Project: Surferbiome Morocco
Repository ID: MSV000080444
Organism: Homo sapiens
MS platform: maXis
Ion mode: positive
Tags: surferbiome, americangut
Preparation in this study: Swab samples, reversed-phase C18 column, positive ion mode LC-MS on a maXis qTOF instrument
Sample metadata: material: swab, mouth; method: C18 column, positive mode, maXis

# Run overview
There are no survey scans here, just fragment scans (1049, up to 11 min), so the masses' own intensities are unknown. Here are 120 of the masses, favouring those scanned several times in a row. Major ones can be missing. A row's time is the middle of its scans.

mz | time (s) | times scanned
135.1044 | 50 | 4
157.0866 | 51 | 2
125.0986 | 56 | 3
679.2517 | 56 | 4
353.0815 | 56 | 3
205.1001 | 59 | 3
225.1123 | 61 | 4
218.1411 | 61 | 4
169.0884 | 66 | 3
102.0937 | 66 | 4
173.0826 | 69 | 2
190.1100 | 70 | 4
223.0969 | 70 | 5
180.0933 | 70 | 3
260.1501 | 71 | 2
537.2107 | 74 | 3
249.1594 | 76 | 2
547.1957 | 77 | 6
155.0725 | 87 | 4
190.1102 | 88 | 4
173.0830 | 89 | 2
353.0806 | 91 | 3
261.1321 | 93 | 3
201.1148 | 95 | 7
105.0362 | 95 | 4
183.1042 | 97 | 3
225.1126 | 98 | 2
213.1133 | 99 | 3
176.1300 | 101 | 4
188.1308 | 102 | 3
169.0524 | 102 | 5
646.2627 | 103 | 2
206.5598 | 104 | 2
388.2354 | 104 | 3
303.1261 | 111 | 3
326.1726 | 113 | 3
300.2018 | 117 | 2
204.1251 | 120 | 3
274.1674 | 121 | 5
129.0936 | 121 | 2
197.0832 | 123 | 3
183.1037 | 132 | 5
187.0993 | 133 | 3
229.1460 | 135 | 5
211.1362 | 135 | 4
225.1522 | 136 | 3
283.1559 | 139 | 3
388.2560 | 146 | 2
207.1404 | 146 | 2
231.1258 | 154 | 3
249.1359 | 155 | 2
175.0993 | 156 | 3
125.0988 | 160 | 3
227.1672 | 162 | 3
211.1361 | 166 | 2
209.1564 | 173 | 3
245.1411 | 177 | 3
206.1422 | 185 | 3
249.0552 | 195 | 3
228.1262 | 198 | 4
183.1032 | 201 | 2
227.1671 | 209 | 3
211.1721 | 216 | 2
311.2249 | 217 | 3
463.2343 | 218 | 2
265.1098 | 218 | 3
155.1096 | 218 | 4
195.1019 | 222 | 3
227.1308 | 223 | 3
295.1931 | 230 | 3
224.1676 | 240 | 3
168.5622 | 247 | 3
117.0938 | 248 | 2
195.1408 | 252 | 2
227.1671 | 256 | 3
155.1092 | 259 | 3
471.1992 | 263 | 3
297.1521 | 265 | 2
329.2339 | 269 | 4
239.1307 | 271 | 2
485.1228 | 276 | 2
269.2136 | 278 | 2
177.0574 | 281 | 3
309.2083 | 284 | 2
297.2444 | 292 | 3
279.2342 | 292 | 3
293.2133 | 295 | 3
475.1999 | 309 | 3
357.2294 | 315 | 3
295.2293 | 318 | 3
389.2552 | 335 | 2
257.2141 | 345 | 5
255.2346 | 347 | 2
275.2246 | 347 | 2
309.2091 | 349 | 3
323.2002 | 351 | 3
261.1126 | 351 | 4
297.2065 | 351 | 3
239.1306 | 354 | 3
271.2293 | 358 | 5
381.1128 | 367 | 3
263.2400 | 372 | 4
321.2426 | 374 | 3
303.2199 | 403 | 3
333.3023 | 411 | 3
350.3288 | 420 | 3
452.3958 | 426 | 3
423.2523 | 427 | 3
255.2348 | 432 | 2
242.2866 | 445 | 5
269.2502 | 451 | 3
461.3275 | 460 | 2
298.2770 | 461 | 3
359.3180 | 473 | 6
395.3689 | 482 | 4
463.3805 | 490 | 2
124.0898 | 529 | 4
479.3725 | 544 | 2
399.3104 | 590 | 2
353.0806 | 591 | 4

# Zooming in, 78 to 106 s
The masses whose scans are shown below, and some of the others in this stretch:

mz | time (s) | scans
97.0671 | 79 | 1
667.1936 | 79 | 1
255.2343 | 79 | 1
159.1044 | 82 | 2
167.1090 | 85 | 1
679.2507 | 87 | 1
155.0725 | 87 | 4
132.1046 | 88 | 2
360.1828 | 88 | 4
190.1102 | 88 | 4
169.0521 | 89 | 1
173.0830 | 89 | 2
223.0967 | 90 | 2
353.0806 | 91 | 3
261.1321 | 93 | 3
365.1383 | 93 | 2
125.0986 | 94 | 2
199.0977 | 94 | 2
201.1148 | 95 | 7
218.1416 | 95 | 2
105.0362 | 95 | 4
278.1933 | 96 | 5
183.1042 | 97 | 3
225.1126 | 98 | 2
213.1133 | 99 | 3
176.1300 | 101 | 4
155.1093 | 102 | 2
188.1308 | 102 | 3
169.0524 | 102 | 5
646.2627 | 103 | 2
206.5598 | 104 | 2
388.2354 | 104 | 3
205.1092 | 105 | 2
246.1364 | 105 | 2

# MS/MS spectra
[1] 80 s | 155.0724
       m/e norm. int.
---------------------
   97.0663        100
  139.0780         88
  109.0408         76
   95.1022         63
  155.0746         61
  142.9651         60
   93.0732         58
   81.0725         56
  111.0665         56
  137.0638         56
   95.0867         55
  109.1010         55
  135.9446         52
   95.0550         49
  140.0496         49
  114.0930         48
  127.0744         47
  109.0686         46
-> Losses from the precursor: C2H2O3 to 81.0725. By mass alone: 95.0867 C7H11+.

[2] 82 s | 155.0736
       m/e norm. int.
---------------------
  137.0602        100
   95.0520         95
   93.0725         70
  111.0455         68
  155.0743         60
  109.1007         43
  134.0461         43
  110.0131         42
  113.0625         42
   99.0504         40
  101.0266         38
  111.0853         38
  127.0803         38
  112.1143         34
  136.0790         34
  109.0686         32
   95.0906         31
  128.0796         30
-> Losses from the precursor: C2H2O to 113.0625, CH2O2 to 109.0686, C2H4O2 to 95.0520.

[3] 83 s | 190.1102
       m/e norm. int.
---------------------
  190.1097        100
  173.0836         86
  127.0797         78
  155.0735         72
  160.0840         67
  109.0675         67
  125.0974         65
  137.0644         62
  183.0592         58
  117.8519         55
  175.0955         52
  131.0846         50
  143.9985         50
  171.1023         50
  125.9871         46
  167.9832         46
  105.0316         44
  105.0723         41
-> The ion is C8H16NO4+. A better scan would help confirm this. Some main peaks are unassigned, so the spectrum may be mixed.

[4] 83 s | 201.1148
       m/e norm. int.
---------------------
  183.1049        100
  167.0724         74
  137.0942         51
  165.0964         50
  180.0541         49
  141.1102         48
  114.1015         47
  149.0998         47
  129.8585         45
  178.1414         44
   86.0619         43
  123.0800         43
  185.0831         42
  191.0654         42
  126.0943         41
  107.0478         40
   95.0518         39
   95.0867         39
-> Best ion formula, uncertain: C10H17O4+. A better scan would help confirm this. Some main peaks are unassigned, so the spectrum may be mixed.

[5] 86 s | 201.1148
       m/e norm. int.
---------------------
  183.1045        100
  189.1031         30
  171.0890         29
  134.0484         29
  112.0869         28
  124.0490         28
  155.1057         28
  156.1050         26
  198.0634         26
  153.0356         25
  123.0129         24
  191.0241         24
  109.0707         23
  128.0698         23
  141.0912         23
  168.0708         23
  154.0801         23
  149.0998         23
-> Best ion formula, uncertain: C10H17O4+. A better scan would help confirm this. Some main peaks are unassigned, so the spectrum may be mixed.

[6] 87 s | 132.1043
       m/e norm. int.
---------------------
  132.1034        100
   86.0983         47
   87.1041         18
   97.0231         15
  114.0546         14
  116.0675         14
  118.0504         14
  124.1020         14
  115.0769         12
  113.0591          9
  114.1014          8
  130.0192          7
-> The ion is C6H14NO2+. A better scan would help confirm this.

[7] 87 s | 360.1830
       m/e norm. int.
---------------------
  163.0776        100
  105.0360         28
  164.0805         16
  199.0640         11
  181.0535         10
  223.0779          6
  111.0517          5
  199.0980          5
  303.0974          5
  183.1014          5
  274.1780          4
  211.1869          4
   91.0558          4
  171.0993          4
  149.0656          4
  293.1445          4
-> Best ion formula, uncertain: C20H26NO5+.
Annotated peaks: 91.0558 C7H7+; 105.0360 C7H5O+; 163.0776 C10H11O2+; 183.1014 C10H15O3+; 199.0980 C10H15O4+

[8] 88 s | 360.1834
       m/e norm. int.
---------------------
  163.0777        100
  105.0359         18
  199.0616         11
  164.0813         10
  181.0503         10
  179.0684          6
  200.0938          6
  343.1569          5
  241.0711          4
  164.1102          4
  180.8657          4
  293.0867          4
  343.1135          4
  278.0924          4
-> Best ion formula, uncertain: C20H26NO5+.
Annotated peaks: 105.0359 C7H5O+; 163.0777 C10H11O2+; 181.0503 C9H9O4+; 199.0616 C9H11O5+; 200.0938 C9H14NO4+; 343.1569 C20H23O5+ (NH3 lost)

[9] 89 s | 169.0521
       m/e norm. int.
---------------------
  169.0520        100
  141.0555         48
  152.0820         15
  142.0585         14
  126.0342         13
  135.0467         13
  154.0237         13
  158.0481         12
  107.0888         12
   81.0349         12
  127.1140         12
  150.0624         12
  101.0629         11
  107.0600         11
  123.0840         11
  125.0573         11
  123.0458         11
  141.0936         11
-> Best ion formula, uncertain: C8H9O4+. A better scan would help confirm this.

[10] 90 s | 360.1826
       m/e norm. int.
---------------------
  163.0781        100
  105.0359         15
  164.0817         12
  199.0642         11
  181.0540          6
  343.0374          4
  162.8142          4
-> Likely formula C20H25NO5 ([M+H]+, ion C20H26NO5+).
Annotated peaks: 105.0359 C7H5O+; 163.0781 C10H11O2+

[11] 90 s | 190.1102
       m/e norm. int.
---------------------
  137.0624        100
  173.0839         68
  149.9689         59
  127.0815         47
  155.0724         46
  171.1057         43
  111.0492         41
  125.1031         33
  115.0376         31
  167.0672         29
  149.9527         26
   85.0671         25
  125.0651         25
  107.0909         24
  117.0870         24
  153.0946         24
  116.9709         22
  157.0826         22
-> The ion is C8H16NO4+. A better scan would help confirm this. Some main peaks are unassigned, so the spectrum may be mixed.

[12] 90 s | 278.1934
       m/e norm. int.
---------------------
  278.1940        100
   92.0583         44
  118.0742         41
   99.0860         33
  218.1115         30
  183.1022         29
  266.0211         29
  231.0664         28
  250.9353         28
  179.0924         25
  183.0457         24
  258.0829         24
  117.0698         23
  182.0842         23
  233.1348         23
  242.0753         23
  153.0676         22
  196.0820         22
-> Best ion formula, uncertain: C20H24N+. A better scan would help confirm this. Some main peaks are unassigned, so the spectrum may be mixed.

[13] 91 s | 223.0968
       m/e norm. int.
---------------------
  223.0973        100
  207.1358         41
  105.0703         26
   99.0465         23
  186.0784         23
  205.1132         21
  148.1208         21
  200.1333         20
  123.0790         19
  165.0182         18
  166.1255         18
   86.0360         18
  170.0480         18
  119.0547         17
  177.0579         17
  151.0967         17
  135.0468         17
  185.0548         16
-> Best ion formula, uncertain: C12H15O4+. A better scan would help confirm this.

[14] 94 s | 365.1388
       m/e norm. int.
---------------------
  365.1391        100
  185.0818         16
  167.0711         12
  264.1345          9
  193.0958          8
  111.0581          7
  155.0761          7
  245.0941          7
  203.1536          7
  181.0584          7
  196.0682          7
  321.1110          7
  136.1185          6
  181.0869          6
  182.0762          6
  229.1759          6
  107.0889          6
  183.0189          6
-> Best ion formula, uncertain: C20H22NaO5+. Another ion of the same compound would help confirm this.

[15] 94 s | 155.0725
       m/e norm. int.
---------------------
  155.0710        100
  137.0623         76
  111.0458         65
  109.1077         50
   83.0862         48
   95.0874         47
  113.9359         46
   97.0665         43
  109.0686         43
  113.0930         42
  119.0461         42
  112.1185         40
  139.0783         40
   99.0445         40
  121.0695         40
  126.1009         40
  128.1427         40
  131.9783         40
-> Best ion formula, uncertain: C8H11O3+.

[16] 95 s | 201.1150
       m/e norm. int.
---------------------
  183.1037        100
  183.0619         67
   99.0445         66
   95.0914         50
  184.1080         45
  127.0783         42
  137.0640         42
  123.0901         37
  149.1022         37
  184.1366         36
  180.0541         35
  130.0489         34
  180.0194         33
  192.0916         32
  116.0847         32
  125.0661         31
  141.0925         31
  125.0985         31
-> Best ion formula, uncertain: C10H17O4+. A better scan would help confirm this. Some main peaks are unassigned, so the spectrum may be mixed.

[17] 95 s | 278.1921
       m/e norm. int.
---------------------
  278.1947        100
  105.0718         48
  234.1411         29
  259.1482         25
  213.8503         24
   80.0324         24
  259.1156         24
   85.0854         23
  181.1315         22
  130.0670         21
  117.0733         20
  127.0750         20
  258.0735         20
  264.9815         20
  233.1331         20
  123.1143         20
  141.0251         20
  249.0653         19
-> Best ion formula, uncertain: C20H24N+. Some main peaks are unassigned, so the spectrum may be mixed.

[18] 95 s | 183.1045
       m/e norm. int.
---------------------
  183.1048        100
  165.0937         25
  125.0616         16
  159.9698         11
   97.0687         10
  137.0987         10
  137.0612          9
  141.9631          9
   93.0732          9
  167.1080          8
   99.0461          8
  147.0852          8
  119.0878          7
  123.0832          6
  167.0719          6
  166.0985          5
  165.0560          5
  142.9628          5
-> Best ion formula, uncertain: C10H15O3+.

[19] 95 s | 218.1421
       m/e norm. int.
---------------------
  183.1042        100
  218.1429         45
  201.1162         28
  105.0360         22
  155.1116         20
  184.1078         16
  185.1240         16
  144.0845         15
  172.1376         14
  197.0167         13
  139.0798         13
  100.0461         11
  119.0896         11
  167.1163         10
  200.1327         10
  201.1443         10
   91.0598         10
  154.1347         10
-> The ion is C10H20NO4+. A better scan would help confirm this.

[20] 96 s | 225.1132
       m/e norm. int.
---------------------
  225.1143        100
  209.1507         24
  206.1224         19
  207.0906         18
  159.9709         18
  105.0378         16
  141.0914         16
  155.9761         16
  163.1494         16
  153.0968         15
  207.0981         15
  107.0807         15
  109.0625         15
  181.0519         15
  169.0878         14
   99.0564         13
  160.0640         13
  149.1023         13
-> Best ion formula, uncertain: C12H17O4+. A better scan would help confirm this. Some main peaks are unassigned, so the spectrum may be mixed.

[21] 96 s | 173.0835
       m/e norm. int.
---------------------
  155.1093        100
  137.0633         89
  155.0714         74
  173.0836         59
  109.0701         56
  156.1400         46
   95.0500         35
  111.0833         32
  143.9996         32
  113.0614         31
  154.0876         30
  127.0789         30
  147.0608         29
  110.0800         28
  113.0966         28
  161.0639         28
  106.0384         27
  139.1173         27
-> Best ion formula, uncertain: C8H13O4+. A better scan would help confirm this. Some main peaks are unassigned, so the spectrum may be mixed.

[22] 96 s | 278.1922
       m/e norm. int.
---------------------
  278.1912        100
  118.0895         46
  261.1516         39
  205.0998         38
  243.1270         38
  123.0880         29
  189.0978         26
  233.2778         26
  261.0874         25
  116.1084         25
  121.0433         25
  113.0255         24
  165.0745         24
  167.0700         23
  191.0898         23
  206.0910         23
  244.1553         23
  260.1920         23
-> Best ion formula, uncertain: C20H24N+. A better scan would help confirm this. Some main peaks are unassigned, so the spectrum may be mixed.

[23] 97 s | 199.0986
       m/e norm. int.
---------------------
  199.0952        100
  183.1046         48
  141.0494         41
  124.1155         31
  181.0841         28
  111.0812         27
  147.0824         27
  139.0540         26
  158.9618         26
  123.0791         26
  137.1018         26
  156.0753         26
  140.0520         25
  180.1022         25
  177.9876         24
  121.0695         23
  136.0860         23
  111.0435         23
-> Unassigned.

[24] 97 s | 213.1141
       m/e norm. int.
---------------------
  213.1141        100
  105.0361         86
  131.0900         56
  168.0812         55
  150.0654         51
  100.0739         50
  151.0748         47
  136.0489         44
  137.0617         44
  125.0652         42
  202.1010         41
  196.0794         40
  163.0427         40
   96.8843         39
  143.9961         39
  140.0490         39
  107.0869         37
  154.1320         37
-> Best ion formula, uncertain: C11H17O4+. Some main peaks are unassigned, so the spectrum may be mixed.

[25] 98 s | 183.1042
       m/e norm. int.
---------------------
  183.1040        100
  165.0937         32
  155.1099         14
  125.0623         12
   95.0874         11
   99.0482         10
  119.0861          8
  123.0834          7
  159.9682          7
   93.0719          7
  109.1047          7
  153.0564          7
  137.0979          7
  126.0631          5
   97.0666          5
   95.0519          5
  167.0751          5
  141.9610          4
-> The ion is C10H15O3+. A better scan would help confirm this.

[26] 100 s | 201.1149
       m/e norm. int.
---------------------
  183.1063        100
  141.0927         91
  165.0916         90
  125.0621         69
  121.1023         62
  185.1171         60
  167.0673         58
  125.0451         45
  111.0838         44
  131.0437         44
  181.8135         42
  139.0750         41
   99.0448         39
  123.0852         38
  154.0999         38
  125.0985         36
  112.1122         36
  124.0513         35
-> Best ion formula, uncertain: C10H17O4+. A better scan would help confirm this.

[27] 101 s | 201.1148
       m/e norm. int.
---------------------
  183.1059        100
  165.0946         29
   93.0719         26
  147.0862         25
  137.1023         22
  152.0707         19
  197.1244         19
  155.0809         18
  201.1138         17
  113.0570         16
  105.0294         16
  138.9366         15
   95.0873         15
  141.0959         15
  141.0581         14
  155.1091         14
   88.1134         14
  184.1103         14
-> Best ion formula, uncertain: C10H17O4+. A better scan would help confirm this.

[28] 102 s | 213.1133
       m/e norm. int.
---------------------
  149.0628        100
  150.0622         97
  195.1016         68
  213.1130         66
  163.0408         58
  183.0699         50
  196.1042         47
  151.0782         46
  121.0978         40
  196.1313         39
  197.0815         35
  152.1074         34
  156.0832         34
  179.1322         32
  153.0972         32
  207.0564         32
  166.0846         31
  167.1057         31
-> Best ion formula, uncertain: C11H17O4+. Some main peaks are unassigned, so the spectrum may be mixed.

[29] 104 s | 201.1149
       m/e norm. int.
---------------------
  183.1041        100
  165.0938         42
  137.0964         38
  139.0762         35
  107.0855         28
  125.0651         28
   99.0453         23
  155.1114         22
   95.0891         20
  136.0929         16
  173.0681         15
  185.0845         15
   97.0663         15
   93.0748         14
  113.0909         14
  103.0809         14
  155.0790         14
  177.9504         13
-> Best ion formula, uncertain: C10H17O4+.

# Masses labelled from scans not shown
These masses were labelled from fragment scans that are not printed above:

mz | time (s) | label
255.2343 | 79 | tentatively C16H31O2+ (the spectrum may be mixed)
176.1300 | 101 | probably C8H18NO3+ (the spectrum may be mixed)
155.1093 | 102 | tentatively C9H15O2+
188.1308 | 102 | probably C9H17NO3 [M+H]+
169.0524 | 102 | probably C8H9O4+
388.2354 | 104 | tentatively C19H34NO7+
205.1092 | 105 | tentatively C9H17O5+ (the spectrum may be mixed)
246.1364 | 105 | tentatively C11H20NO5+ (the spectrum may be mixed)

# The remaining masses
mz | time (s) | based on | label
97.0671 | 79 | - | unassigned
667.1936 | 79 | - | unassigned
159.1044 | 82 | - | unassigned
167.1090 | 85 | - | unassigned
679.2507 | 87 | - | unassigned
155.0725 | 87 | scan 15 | tentatively C8H11O3+
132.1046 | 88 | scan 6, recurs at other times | probably C6H14NO2+ (perhaps background, or a peak's tail)
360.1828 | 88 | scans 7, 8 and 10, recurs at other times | probably C20H25NO5 [M+H]+ (perhaps background, or a peak's tail)
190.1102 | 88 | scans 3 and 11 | probably C8H16NO4+ (the spectrum may be mixed)
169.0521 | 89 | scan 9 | tentatively C8H9O4+
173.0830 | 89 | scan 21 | tentatively C8H13O4+ (the spectrum may be mixed)
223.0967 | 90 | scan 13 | tentatively C12H15O4+
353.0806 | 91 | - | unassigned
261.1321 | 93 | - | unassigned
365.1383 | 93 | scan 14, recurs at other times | tentatively C20H22NaO5+ (perhaps background, or a peak's tail)
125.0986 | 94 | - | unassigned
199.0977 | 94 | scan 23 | unassigned
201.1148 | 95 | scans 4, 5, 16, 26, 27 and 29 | tentatively C10H17O4+ (the spectrum may be mixed)
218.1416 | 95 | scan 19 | probably C10H20NO4+
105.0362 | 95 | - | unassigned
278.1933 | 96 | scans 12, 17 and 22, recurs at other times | tentatively C20H24N+ (the spectrum may be mixed) (perhaps background, or a peak's tail)
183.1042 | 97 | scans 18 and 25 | tentatively C10H15O3+
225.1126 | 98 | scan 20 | tentatively C12H17O4+ (the spectrum may be mixed)
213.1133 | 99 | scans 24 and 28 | tentatively C11H17O4+ (the spectrum may be mixed)
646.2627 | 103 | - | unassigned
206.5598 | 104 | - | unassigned